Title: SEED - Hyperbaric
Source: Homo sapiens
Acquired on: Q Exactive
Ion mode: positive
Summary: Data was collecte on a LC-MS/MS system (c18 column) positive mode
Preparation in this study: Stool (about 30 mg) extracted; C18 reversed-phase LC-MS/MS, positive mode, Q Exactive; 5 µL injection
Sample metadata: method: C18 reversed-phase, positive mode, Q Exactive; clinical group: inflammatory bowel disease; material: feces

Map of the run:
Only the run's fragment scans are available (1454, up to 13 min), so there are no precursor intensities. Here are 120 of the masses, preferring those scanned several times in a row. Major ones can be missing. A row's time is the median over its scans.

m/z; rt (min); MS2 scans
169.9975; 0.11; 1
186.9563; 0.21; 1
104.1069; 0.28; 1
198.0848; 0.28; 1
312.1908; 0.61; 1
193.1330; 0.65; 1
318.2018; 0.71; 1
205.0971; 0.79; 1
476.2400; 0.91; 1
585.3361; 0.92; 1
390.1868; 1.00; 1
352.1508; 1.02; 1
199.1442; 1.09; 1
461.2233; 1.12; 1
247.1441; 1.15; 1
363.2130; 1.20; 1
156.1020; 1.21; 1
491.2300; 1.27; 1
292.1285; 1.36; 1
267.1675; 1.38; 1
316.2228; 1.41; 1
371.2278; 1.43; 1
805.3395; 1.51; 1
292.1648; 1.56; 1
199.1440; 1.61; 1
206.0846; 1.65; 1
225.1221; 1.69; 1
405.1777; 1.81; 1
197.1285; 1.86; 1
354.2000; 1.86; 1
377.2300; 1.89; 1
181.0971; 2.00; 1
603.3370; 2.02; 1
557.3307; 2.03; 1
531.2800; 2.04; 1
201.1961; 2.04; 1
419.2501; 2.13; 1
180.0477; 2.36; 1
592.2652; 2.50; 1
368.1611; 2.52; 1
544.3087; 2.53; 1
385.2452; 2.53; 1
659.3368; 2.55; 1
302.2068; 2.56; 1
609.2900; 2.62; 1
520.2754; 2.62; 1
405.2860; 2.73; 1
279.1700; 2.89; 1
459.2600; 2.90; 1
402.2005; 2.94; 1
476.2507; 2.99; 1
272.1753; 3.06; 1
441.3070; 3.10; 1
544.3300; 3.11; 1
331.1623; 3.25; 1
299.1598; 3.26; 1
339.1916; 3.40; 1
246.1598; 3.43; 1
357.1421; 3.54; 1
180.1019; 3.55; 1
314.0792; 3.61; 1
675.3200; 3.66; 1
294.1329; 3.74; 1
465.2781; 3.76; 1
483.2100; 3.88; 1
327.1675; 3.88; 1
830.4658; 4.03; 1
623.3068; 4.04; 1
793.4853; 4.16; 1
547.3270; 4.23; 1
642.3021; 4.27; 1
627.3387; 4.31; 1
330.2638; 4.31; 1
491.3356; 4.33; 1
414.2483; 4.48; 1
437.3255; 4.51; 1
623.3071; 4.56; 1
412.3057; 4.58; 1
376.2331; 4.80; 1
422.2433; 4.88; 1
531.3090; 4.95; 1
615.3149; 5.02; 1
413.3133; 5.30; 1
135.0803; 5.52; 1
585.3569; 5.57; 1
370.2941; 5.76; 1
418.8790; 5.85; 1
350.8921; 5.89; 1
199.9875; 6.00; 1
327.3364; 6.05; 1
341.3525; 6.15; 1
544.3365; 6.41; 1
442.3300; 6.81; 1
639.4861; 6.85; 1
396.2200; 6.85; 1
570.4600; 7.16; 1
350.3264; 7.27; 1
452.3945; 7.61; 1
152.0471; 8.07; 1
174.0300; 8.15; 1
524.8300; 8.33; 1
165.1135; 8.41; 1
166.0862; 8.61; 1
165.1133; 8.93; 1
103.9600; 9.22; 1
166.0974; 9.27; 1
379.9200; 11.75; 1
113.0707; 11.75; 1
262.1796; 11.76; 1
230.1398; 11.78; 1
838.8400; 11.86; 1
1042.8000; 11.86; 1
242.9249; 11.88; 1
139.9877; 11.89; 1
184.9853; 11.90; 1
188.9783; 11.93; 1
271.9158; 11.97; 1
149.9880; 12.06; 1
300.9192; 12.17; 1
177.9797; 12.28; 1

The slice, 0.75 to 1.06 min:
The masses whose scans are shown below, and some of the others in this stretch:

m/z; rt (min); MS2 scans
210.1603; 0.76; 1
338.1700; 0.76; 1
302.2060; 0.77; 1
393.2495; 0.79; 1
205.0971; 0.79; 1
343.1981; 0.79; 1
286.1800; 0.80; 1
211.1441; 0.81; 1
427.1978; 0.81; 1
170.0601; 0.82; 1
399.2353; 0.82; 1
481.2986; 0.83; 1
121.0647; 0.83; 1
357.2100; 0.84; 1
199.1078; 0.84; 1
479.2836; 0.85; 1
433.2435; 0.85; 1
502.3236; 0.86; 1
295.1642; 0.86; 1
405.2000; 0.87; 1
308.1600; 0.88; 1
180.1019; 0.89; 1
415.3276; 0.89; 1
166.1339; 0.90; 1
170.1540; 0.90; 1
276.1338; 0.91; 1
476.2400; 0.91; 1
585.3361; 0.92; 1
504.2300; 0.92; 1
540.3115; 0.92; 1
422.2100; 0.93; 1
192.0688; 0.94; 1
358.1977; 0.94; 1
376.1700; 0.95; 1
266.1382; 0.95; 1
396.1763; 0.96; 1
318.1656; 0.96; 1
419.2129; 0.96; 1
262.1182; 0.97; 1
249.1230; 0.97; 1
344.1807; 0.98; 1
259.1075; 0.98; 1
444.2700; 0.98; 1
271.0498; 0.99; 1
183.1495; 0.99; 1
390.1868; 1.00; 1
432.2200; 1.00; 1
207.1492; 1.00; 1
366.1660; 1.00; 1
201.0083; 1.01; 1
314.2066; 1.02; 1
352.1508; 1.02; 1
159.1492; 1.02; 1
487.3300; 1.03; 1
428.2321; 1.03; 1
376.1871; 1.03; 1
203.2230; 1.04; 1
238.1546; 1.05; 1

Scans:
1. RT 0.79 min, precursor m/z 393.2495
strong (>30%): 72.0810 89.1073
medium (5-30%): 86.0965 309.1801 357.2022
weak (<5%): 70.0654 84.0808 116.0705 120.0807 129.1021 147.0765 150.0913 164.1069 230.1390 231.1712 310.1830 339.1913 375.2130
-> Likely formula C20H32N4O4 ([M+H]+, ion C20H33N4O4+).
Annotated peaks: m/z 309.1801 C16H25N2O4+ | m/z 164.1069 C10H14NO+ | m/z 89.1073 C4H13N2+ | m/z 86.0965 C5H12N+ | m/z 72.0810 C4H10N+

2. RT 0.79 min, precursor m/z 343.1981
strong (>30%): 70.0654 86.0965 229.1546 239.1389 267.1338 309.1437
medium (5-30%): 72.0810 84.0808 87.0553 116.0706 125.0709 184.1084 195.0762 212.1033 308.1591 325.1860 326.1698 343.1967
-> [M+H]+ of C15H26N4O5; a weak lead is Asn-Pro-Ile, CCC(C)C(NC(=O)C1CCCN1C(=O)C(N)CC(N)=O)C(=O)O or something close to it.
Ranked candidates for C15H26N4O5 [M+H]+: Asn-Pro-Ile, CCC(C)C(NC(=O)C1CCCN1C(=O)C(N)CC(N)=O)C(=O)O: 0.14 | Asn-Pro-Leu, CC(C)CC(NC(=O)C1CCCN1C(=O)C(N)CC(N)=O)C(=O)O: 0.08 | other: 0.78
Annotated peaks: m/z 343.1967 C15H27N4O5+ precursor | m/z 326.1698 C15H24N3O5+ | m/z 325.1860 C15H25N4O4+ | m/z 267.1338 C13H19N2O4+ | m/z 239.1389 C12H19N2O3+ | m/z 229.1546 C11H21N2O3+ | m/z 212.1033 C9H14N3O3+ | m/z 195.0762 C9H11N2O3+ | m/z 184.1084 C8H14N3O2+ | m/z 125.0709 C6H9N2O+ | m/z 116.0706 C5H10NO2+ | m/z 87.0553 C3H7N2O+ | m/z 86.0965 C5H12N+ | m/z 84.0808 C5H10N+ | m/z 72.0810 C4H10N+ | m/z 70.0654 C4H8N+

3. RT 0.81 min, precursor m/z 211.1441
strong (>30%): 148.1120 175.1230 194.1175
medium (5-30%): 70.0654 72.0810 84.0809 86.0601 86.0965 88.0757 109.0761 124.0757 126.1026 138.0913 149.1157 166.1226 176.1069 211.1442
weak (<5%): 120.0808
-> The ion is C11H19N2O2+.
Annotated peaks: m/z 211.1442 C11H19N2O2+ precursor | m/z 194.1175 C11H16NO2+ | m/z 176.1069 C11H14NO+ | m/z 175.1230 C11H15N2+ | m/z 166.1226 C10H16NO+ | m/z 148.1120 C10H14N+ | m/z 138.0913 C8H12NO+ | m/z 124.0757 C7H10NO+ | m/z 120.0808 C8H10N+ | m/z 109.0761 C6H9N2+ | m/z 88.0757 C4H10NO+ | m/z 86.0965 C5H12N+ | m/z 86.0601 C4H8NO+ | m/z 84.0809 C5H10N+ | m/z 72.0810 C4H10N+ | m/z 70.0654 C4H8N+

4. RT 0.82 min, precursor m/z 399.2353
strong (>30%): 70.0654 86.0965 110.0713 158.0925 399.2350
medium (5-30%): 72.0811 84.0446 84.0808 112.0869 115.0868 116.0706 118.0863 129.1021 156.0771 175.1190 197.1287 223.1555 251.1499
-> Likely formula C17H30N6O5 ([M+H]+, ion C17H31N6O5+). Likely class: Polypeptides.
Ranked candidates: CC(C)CC(NC(=O)C1CCC(=O)N1)C(=O)NC(CCCN=C(N)N)C(=O)O as [M+H]+: 0.10 | glutamylleucylarginine, CC(C)CC(NC(=O)C(N)CCC(=O)O)C(=O)NC(CCCN=C(N)N)C(=O)O as [M+H-H2O]+: 0.04 | Pyroglutamylisoleucylarginine, CCC(C)C(NC(=O)C1CCC(=O)N1)C(=O)NC(CCCN=C(N)N)C(=O)O as [M+H]+: 0.04 | other: 0.82
Annotated peaks: m/z 399.2350 C17H31N6O5+ precursor | m/z 251.1499 C12H19N4O2+ | m/z 223.1555 C11H19N4O+ | m/z 197.1287 C10H17N2O2+ | m/z 175.1190 C6H15N4O2+ | m/z 158.0925 C6H12N3O2+ | m/z 156.0771 C6H10N3O2+ | m/z 129.1021 C6H13N2O+ | m/z 118.0863 C5H12NO2+ | m/z 116.0706 C5H10NO2+ | m/z 115.0868 C5H11N2O+ | m/z 112.0869 C5H10N3+ | m/z 110.0713 C5H8N3+ | m/z 86.0965 C5H12N+ | m/z 84.0808 C5H10N+ | m/z 84.0446 C4H6NO+ | m/z 72.0811 C4H10N+ | m/z 70.0654 C4H8N+

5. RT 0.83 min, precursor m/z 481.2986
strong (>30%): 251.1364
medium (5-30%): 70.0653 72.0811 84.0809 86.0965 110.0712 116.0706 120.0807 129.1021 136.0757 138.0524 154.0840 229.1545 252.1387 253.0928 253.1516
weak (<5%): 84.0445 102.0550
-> Low-mass fragments fit 136.0757 C8H10NO+, 129.1021 C6H13N2O+, 120.0807 C8H10N+, 116.0706 C5H10NO2+, 110.0712 C5H8N3+, 86.0965 C5H12N+, 84.0809 C5H10N+, 72.0811 C4H10N+, 70.0653 C4H8N+. Often a marker: 120.0807 (phenylalanine immonium), 110.0712 (histidine immonium), 86.0965 (leucine or isoleucine immonium); isomers are possible. Formula: undetermined. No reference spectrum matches.

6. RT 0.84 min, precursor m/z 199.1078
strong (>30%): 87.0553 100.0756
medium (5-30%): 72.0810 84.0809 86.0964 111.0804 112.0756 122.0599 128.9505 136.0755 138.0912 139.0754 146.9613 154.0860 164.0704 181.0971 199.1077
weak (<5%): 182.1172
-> Best ion formula, uncertain: C9H15N2O3+. Another ion of the same compound would help confirm this.
Annotated peaks: m/z 199.1077 C9H15N2O3+ precursor | m/z 181.0971 C9H13N2O2+ | m/z 164.0704 C9H10NO2+ | m/z 154.0860 C8H12NO2+ | m/z 139.0754 C8H11O2+ | m/z 138.0912 C8H12NO+ | m/z 136.0755 C8H10NO+ | m/z 122.0599 C7H8NO+ | m/z 112.0756 C6H10NO+ | m/z 111.0804 C7H11O+ | m/z 100.0756 C5H10NO+ | m/z 87.0553 C3H7N2O+ | m/z 86.0964 C5H12N+ | m/z 84.0809 C5H10N+ | m/z 72.0810 C4H10N+

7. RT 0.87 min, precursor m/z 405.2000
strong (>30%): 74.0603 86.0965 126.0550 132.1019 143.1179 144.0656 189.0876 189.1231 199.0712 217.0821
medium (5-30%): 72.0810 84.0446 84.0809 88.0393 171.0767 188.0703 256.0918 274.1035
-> Likely formula C16H28N4O8 ([M+H]+, ion C16H29N4O8+). Likely class: Polypeptides.
Annotated peaks: m/z 274.1035 C10H16N3O6+ | m/z 256.0918 C10H14N3O5+ | m/z 217.0821 C8H13N2O5+ | m/z 199.0712 C8H11N2O4+ | m/z 189.1231 C8H17N2O3+ | m/z 189.0876 C7H13N2O4+ | m/z 188.0703 C11H10NO2+ | m/z 171.0767 C7H11N2O3+ | m/z 144.0656 C6H10NO3+ | m/z 143.1179 C7H15N2O+ | m/z 132.1019 C6H14NO2+ | m/z 126.0550 C6H8NO2+ | m/z 88.0393 C3H6NO2+ | m/z 86.0965 C5H12N+ | m/z 84.0809 C5H10N+ | m/z 84.0446 C4H6NO+ | m/z 74.0603 C3H8NO+ | m/z 72.0810 C4H10N+

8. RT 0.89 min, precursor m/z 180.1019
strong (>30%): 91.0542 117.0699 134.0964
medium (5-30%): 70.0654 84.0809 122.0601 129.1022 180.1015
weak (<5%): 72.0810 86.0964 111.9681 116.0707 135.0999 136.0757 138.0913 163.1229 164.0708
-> The ion is C10H14NO2+. Likely class: Carboxylic acids and derivatives. May be an in-source fragment.
Annotated peaks: m/z 180.1015 C10H14NO2+ precursor | m/z 138.0913 C8H12NO+ | m/z 134.0964 C9H12N+ | m/z 122.0601 C7H8NO+ | m/z 117.0699 C9H9+ | m/z 91.0542 C7H7+ | m/z 84.0809 C5H10N+ | m/z 72.0810 C4H10N+ | m/z 70.0654 C4H8N+

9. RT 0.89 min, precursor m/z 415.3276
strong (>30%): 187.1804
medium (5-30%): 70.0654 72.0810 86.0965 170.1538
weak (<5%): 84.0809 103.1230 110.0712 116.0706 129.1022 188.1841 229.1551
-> Low-mass fragments fit 170.1538 C10H20NO+, 86.0965 C5H12N+, 72.0810 C4H10N+, 70.0654 C4H8N+. Often a marker: 86.0965 (leucine or isoleucine immonium), 70.0654 (proline immonium); isomers are possible. Ranked ion formulas (unconfirmed): C21H43N4O4+, score 0.47. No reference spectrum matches.

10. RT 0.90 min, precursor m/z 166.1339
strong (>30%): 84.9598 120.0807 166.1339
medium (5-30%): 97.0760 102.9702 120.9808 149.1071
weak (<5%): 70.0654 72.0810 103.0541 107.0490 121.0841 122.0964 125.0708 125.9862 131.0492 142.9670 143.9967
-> Best ion formula, uncertain: C9H16N3+. This spectrum alone may not be enough to confirm it.

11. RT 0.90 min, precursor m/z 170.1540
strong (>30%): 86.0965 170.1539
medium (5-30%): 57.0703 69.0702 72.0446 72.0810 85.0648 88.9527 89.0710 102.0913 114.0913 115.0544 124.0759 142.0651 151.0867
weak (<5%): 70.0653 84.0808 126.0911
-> The ion is C10H20NO+.
Annotated peaks: m/z 170.1539 C10H20NO+ precursor | m/z 114.0913 C6H12NO+ | m/z 102.0913 C5H12NO+ | m/z 86.0965 C5H12N+ | m/z 85.0648 C5H9O+ | m/z 84.0808 C5H10N+ | m/z 72.0810 C4H10N+ | m/z 72.0446 C3H6NO+ | m/z 69.0702 C5H9+ | m/z 57.0703 C4H9+

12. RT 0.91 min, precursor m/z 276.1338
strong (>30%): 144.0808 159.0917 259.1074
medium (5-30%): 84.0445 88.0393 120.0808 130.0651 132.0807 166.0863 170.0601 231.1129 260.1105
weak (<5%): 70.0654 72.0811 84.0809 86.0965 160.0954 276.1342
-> Likely tryptophylalanine, CC(NC(=O)C(N)Cc1c[nH]c2ccccc12)C(=O)O or a close isomer (C14H17N3O3, [M+H]+). Likely class: Carboxylic acids and derivatives.
Annotated peaks: m/z 276.1342 C14H18N3O3+ precursor | m/z 259.1074 C14H15N2O3+ | m/z 231.1129 C13H15N2O2+ | m/z 170.0601 C11H8NO+ | m/z 166.0863 C9H12NO2+ | m/z 159.0917 C10H11N2+ | m/z 144.0808 C10H10N+ | m/z 132.0807 C9H10N+ | m/z 130.0651 C9H8N+ | m/z 120.0808 C8H10N+ | m/z 88.0393 C3H6NO2+ | m/z 84.0445 C4H6NO+

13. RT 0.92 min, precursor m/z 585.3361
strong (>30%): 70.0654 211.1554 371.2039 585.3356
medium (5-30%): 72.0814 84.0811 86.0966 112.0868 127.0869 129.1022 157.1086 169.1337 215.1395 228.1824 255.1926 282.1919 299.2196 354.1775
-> Likely formula C25H44N8O8 ([M+H]+, ion C25H45N8O8+). Likely class: Polypeptides.
Ranked candidates for C25H44N8O8 [M+H]+: CC(C)C(NC(=O)C1CCCN1C(=O)C(CC(=O)O)NC(=O)C(NC(=O)C(N)CCCNC(=N)N)C(C)C)C(=O)O (in silico): 0.16 | other: 0.84
Annotated peaks: m/z 585.3356 C25H45N8O8+ precursor | m/z 371.2039 C15H27N6O5+ | m/z 354.1775 C15H24N5O5+ | m/z 299.2196 C13H27N6O2+ | m/z 255.1926 C11H23N6O+ | m/z 228.1824 C10H22N5O+ | m/z 215.1395 C10H19N2O3+ | m/z 211.1554 C10H19N4O+ | m/z 169.1337 C9H17N2O+ | m/z 157.1086 C6H13N4O+ | m/z 129.1022 C6H13N2O+ | m/z 127.0869 C6H11N2O+ | m/z 112.0868 C5H10N3+ | m/z 86.0966 C5H12N+ | m/z 84.0811 C5H10N+ | m/z 72.0814 C4H10N+ | m/z 70.0654 C4H8N+

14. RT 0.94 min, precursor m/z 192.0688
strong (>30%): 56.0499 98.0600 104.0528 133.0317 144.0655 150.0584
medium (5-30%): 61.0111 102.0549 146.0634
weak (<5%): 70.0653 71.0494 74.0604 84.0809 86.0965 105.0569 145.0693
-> Neutral formula C7H13NO3S ([M+H]+); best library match N-acetyl-dl-methionine, SMILES CSCCC(N=C(C)O)C(=O)O. Ambiguous: CCCC(=O)NC(CS)C(=O)O fits too. Belongs to Organic acids and derivatives / Carboxylic acids and derivatives.
Annotated peaks: m/z 150.0584 C5H12NO2S+ | m/z 146.0634 C6H12NOS+ | m/z 144.0655 C6H10NO3+ | m/z 133.0317 C5H9O2S+ | m/z 104.0528 C4H10NS+ | m/z 102.0549 C4H8NO2+ | m/z 98.0600 C5H8NO+ | m/z 61.0111 C2H5S+ | m/z 56.0499 C3H6N+

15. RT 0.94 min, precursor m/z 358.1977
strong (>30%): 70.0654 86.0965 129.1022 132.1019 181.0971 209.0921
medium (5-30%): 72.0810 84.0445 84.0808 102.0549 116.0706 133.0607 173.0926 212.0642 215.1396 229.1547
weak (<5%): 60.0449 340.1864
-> Likely formula C16H27N3O6 ([M+H]+, ion C16H28N3O6+). Likely class: Carboxylic acids and derivatives.
Ranked candidates for C16H27N3O6 [M+H]+: Pro-Glu-Ile, CCC(C)C(NC(=O)C(CCC(=O)O)NC(=O)C1CCCN1)C(=O)O: 0.12 | Glu-Ile-Pro, CCC(C)C(NC(=O)C(N)CCC(=O)O)C(=O)N1CCCC1C(=O)O: 0.03 | other: 0.85
Annotated peaks: m/z 340.1864 C16H26N3O5+ | m/z 229.1547 C11H21N2O3+ | m/z 215.1396 C10H19N2O3+ | m/z 209.0921 C10H13N2O3+ | m/z 181.0971 C9H13N2O2+ | m/z 173.0926 C7H13N2O3+ | m/z 133.0607 C4H9N2O3+ | m/z 132.1019 C6H14NO2+ | m/z 129.1022 C6H13N2O+ | m/z 116.0706 C5H10NO2+ | m/z 102.0549 C4H8NO2+ | m/z 86.0965 C5H12N+ | m/z 84.0808 C5H10N+ | m/z 84.0445 C4H6NO+ | m/z 72.0810 C4H10N+ | m/z 70.0654 C4H8N+ | m/z 60.0449 C2H6NO+

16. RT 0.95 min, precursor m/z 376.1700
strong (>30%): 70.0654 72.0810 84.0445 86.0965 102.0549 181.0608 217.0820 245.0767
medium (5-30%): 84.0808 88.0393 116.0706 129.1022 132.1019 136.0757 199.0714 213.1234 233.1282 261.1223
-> Likely formula C15H25N3O8 ([M+H]+, ion C15H26N3O8+).
Ranked candidates for C15H25N3O8 [M+H]+: Asp-Glu-Ile, CCC(C)C(NC(=O)C(CCC(=O)O)NC(=O)C(N)CC(=O)O)C(=O)O: 0.09 | Asp-Glu-Leu, CC(C)CC(NC(=O)C(CCC(=O)O)NC(=O)C(N)CC(=O)O)C(=O)O: 0.08 | other: 0.83
Annotated peaks: m/z 261.1223 C14H17N2O3+ | m/z 245.0767 C9H13N2O6+ | m/z 233.1282 C13H17N2O2+ | m/z 217.0820 C8H13N2O5+ | m/z 213.1234 C10H17N2O3+ | m/z 199.0714 C8H11N2O4+ | m/z 181.0608 C8H9N2O3+ | m/z 136.0757 C8H10NO+ | m/z 132.1019 C6H14NO2+ | m/z 129.1022 C6H13N2O+ | m/z 116.0706 C5H10NO2+ | m/z 102.0549 C4H8NO2+ | m/z 88.0393 C3H6NO2+ | m/z 86.0965 C5H12N+ | m/z 84.0808 C5H10N+ | m/z 84.0445 C4H6NO+ | m/z 72.0810 C4H10N+ | m/z 70.0654 C4H8N+

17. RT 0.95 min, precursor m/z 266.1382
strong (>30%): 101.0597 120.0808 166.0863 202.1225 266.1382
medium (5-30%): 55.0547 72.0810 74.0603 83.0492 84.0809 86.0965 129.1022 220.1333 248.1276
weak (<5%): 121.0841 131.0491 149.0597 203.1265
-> The ion is C14H20NO4+. Likely class: Carboxylic acids and derivatives.
Annotated peaks: m/z 266.1382 C14H20NO4+ precursor | m/z 248.1276 C14H18NO3+ | m/z 220.1333 C13H18NO2+ | m/z 202.1225 C13H16NO+ | m/z 166.0863 C9H12NO2+ | m/z 131.0491 C9H7O+ | m/z 120.0808 C8H10N+ | m/z 101.0597 C5H9O2+ | m/z 86.0965 C5H12N+ | m/z 84.0809 C5H10N+ | m/z 83.0492 C5H7O+ | m/z 74.0603 C3H8NO+ | m/z 72.0810 C4H10N+ | m/z 55.0547 C4H7+

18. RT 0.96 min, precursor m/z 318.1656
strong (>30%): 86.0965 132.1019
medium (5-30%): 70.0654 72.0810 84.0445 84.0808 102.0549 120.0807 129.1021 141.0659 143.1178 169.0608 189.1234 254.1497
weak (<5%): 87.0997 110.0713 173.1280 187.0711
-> Likely formula C13H23N3O6 ([M+H]+, ion C13H24N3O6+).
Ranked candidates for C13H23N3O6 [M+H]+: Glu-Gly-Leu, CC(C)CC(NC(=O)CNC(=O)C(N)CCC(=O)O)C(=O)O: 0.16 | Glu-Gly-Ile, CCC(C)C(NC(=O)CNC(=O)C(N)CCC(=O)O)C(=O)O: 0.08 | other: 0.76
Annotated peaks: m/z 254.1497 C12H20N3O3+ | m/z 189.1234 C8H17N2O3+ | m/z 169.0608 C7H9N2O3+ | m/z 143.1178 C7H15N2O+ | m/z 141.0659 C6H9N2O2+ | m/z 132.1019 C6H14NO2+ | m/z 129.1021 C6H13N2O+ | m/z 120.0807 C8H10N+ | m/z 110.0713 C5H8N3+ | m/z 102.0549 C4H8NO2+ | m/z 86.0965 C5H12N+ | m/z 84.0808 C5H10N+ | m/z 84.0445 C4H6NO+ | m/z 72.0810 C4H10N+ | m/z 70.0654 C4H8N+

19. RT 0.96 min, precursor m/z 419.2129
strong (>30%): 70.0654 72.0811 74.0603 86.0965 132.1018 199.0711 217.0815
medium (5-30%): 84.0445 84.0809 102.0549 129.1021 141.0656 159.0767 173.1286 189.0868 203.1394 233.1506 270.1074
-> Likely formula C17H30N4O8 ([M+H]+, ion C17H31N4O8+). Likely class: Polypeptides.
Annotated peaks: m/z 270.1074 C11H16N3O5+ | m/z 233.1506 C10H21N2O4+ | m/z 217.0815 C8H13N2O5+ | m/z 203.1394 C9H19N2O3+ | m/z 199.0711 C8H11N2O4+ | m/z 189.0868 C7H13N2O4+ | m/z 173.1286 C8H17N2O2+ | m/z 159.0767 C6H11N2O3+ | m/z 141.0656 C6H9N2O2+ | m/z 132.1018 C6H14NO2+ | m/z 129.1021 C6H13N2O+ | m/z 102.0549 C4H8NO2+ | m/z 86.0965 C5H12N+ | m/z 84.0809 C5H10N+ | m/z 84.0445 C4H6NO+ | m/z 74.0603 C3H8NO+ | m/z 72.0811 C4H10N+ | m/z 70.0654 C4H8N+

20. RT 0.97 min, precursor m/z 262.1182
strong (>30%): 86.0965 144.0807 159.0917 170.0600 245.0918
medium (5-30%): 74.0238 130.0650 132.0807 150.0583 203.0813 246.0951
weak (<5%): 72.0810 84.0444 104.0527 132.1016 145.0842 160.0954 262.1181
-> Level 3: C13H15N3O3 | [M+H]+ | Trp-gly or isomer | NC(Cc1c[nH]c2ccccc12)C(=O)NCC(=O)O.
Annotated peaks: m/z 262.1181 C13H16N3O3+ precursor | m/z 245.0918 C13H13N2O3+ | m/z 203.0813 C11H11N2O2+ | m/z 170.0600 C11H8NO+ | m/z 159.0917 C10H11N2+ | m/z 144.0807 C10H10N+ | m/z 132.0807 C9H10N+ | m/z 130.0650 C9H8N+ | m/z 74.0238 C2H4NO2+

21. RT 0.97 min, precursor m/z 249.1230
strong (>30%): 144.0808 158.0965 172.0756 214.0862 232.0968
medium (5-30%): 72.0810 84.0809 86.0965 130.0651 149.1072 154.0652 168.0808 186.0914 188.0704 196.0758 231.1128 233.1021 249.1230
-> The ion is C13H17N2O3+.
Annotated peaks: m/z 249.1230 C13H17N2O3+ precursor | m/z 232.0968 C13H14NO3+ | m/z 231.1128 C13H15N2O2+ | m/z 214.0862 C13H12NO2+ | m/z 196.0758 C13H10NO+ | m/z 188.0704 C11H10NO2+ | m/z 186.0914 C12H12NO+ | m/z 172.0756 C11H10NO+ | m/z 168.0808 C12H10N+ | m/z 158.0965 C11H12N+ | m/z 154.0652 C11H8N+ | m/z 149.1072 C9H13N2+ | m/z 144.0808 C10H10N+ | m/z 130.0651 C9H8N+ | m/z 86.0965 C5H12N+ | m/z 84.0809 C5H10N+ | m/z 72.0810 C4H10N+

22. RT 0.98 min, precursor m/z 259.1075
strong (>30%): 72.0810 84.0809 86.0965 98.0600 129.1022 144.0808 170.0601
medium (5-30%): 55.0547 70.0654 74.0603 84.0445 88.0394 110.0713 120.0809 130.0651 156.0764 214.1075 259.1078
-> Comes out with scan 12, and together they fit one molecule, C14H17N3O3, as [M+H]+ there and [M+H-NH3]+ here. So this ion is probably C14H15N2O3+.
Annotated peaks: m/z 259.1078 C14H15N2O3+ precursor | m/z 170.0601 C11H8NO+ | m/z 144.0808 C10H10N+ | m/z 130.0651 C9H8N+ | m/z 120.0809 C8H10N+ | m/z 98.0600 C5H8NO+ | m/z 88.0394 C3H6NO2+ | m/z 84.0809 C5H10N+ | m/z 84.0445 C4H6NO+ | m/z 74.0603 C3H8NO+ | m/z 72.0810 C4H10N+ | m/z 70.0654 C4H8N+ | m/z 55.0547 C4H7+

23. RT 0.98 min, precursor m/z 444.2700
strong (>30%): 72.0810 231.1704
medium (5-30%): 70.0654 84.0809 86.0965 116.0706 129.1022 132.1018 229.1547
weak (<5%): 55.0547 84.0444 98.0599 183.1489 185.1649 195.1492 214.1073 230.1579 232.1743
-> Best ion formula, uncertain: C21H38N3O7+.
Annotated peaks: m/z 231.1704 C11H23N2O3+ | m/z 229.1547 C11H21N2O3+ | m/z 132.1018 C6H14NO2+ | m/z 129.1022 C6H13N2O+ | m/z 116.0706 C5H10NO2+ | m/z 86.0965 C5H12N+ | m/z 84.0809 C5H10N+ | m/z 72.0810 C4H10N+ | m/z 70.0654 C4H8N+

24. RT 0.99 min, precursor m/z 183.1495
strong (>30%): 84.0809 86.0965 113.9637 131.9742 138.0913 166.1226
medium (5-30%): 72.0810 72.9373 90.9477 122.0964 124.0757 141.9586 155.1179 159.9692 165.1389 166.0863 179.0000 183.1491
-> Best ion formula, uncertain: C10H19N2O+. Another ion of the same compound would help confirm this.
Annotated peaks: m/z 183.1491 C10H19N2O+ precursor | m/z 166.1226 C10H16NO+ | m/z 165.1389 C10H17N2+ | m/z 155.1179 C8H15N2O+ | m/z 138.0913 C8H12NO+ | m/z 124.0757 C7H10NO+ | m/z 122.0964 C8H12N+ | m/z 86.0965 C5H12N+ | m/z 84.0809 C5H10N+ | m/z 72.0810 C4H10N+

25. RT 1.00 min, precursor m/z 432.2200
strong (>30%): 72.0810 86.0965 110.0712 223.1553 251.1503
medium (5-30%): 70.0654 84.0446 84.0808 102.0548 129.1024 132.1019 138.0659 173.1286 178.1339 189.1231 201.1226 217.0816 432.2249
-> Low-mass fragments fit 173.1286 C8H17N2O2+, 138.0659 C6H8N3O+, 132.1019 C6H14NO2+, 129.1024 C6H13N2O+, 110.0712 C5H8N3+, 102.0548 C4H8NO2+, 86.0965 C5H12N+, 84.0808 C5H10N+, 84.0446 C4H6NO+, 72.0810 C4H10N+, 70.0654 C4H8N+. Often a marker: 110.0712 (histidine immonium), 86.0965 (leucine or isoleucine immonium), 84.0446 (glutamate or glutamine fragment); isomers are possible. Formula: undetermined. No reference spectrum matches.

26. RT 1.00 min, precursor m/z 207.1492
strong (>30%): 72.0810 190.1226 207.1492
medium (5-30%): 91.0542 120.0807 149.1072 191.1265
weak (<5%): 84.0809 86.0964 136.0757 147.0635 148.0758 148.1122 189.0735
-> Likely formula C12H18N2O ([M+H]+, ion C12H19N2O+).
Ranked candidates for C12H18N2O [M+H]+: N-(4-aminobutyl)-2-phenylacetamide, NCCCCNC(=O)Cc1ccccc1 (in silico): 0.22 | other: 0.78
Annotated peaks: m/z 207.1492 C12H19N2O+ precursor | m/z 190.1226 C12H16NO+ | m/z 149.1072 C9H13N2+ | m/z 148.1122 C10H14N+ | m/z 120.0807 C8H10N+ | m/z 91.0542 C7H7+ | m/z 72.0810 C4H10N+

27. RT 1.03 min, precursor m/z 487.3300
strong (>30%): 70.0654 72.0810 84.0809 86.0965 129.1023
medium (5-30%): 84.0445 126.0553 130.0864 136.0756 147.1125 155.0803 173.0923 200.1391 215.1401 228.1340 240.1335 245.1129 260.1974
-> Low-mass fragments fit 173.0923 C7H13N2O3+, 147.1125 C6H15N2O2+, 136.0756 C8H10NO+, 130.0864 C6H12NO2+, 129.1023 C6H13N2O+, 126.0553 C6H8NO2+, 86.0965 C5H12N+, 84.0809 C5H10N+, 84.0445 C4H6NO+, 72.0810 C4H10N+, 70.0654 C4H8N+. Often a marker: 86.0965 (leucine or isoleucine immonium), 84.0809 (lysine or pipecolate immonium), 70.0654 (proline immonium); isomers are possible. Formula: undetermined. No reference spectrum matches.

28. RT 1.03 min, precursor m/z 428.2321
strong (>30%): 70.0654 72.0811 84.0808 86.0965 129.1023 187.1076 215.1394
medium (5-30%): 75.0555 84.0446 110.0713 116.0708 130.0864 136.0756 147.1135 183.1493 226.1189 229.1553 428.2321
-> Low-mass fragments fit 136.0756 C8H10NO+, 130.0864 C6H12NO2+, 129.1023 C6H13N2O+, 116.0708 C5H10NO2+, 110.0713 C5H8N3+, 86.0965 C5H12N+, 84.0808 C5H10N+, 84.0446 C4H6NO+, 75.0555 C2H7N2O+, 72.0811 C4H10N+, 70.0654 C4H8N+. Often a marker: 136.0756 (tyrosine immonium), 110.0713 (histidine immonium), 86.0965 (leucine or isoleucine immonium); isomers are possible. Ranked ion formulas (unconfirmed): C19H34N5O4S+, score 0.09. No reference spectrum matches.

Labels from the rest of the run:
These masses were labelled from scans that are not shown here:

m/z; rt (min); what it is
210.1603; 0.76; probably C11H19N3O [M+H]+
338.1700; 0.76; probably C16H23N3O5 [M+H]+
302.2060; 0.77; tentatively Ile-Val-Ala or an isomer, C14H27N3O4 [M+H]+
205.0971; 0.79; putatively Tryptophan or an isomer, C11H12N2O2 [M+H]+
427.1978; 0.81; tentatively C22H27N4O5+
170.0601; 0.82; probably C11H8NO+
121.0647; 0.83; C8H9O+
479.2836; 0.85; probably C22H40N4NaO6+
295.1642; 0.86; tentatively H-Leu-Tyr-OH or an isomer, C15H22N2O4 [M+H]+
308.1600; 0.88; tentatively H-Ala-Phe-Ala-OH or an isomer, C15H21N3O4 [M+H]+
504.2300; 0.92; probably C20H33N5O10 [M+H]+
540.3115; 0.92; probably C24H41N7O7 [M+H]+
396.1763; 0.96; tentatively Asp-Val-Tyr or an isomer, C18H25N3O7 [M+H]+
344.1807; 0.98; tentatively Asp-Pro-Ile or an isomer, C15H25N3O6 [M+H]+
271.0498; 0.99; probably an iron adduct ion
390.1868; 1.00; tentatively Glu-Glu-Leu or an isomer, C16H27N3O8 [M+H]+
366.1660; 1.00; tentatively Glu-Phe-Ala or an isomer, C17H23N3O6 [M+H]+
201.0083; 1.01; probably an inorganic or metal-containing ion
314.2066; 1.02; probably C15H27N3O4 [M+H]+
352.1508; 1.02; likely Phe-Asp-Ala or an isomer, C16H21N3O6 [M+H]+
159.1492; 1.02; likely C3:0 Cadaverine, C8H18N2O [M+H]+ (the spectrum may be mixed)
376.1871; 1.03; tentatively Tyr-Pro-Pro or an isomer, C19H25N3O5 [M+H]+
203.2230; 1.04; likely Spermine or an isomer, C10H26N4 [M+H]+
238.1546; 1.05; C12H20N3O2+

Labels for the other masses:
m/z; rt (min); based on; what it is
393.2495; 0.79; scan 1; probably C20H32N4O4 [M+H]+
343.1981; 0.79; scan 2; tentatively Asn-Pro-Ile or an isomer, C15H26N4O5 [M+H]+
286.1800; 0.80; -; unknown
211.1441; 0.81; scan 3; C11H19N2O2+
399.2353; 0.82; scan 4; probably C17H30N6O5 [M+H]+
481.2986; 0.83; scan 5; unknown
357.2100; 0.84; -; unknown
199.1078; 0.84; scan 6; tentatively C9H15N2O3+
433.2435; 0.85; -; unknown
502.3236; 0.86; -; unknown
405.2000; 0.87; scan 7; probably C16H28N4O8 [M+H]+
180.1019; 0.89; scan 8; C10H14NO2+
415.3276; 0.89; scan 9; unknown
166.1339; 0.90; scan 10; tentatively C9H16N3+
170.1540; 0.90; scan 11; C10H20NO+
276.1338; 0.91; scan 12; likely tryptophylalanine or an isomer, C14H17N3O3 [M+H]+
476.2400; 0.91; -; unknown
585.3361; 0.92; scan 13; probably C25H44N8O8 [M+H]+
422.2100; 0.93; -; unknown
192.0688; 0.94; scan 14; putatively N-acetyl-dl-methionine or an isomer, C7H13NO3S [M+H]+
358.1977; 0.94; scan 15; probably C16H27N3O6 [M+H]+
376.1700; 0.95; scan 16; probably C15H25N3O8 [M+H]+
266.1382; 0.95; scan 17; C14H20NO4+
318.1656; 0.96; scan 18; probably C13H23N3O6 [M+H]+
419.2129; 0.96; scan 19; probably C17H30N4O8 [M+H]+
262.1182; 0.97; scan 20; tentatively Trp-gly or an isomer, C13H15N3O3 [M+H]+
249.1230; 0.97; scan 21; C13H17N2O3+
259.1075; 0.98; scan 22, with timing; probably [M+H-NH3]+ of the molecule that gives 276.1338 (likely tryptophylalanine or an isomer)
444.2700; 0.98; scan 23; tentatively C21H38N3O7+
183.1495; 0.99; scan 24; tentatively C10H19N2O+
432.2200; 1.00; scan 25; unknown
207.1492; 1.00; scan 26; probably C12H18N2O [M+H]+
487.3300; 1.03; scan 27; unknown
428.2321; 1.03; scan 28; unknown

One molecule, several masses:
- At 0.91 min, 2 masses probably come from one molecule, likely tryptophylalanine or an isomer (C14H17N3O3): 276.1338 [M+H]+ and 259.1075 [M+H-NH3]+.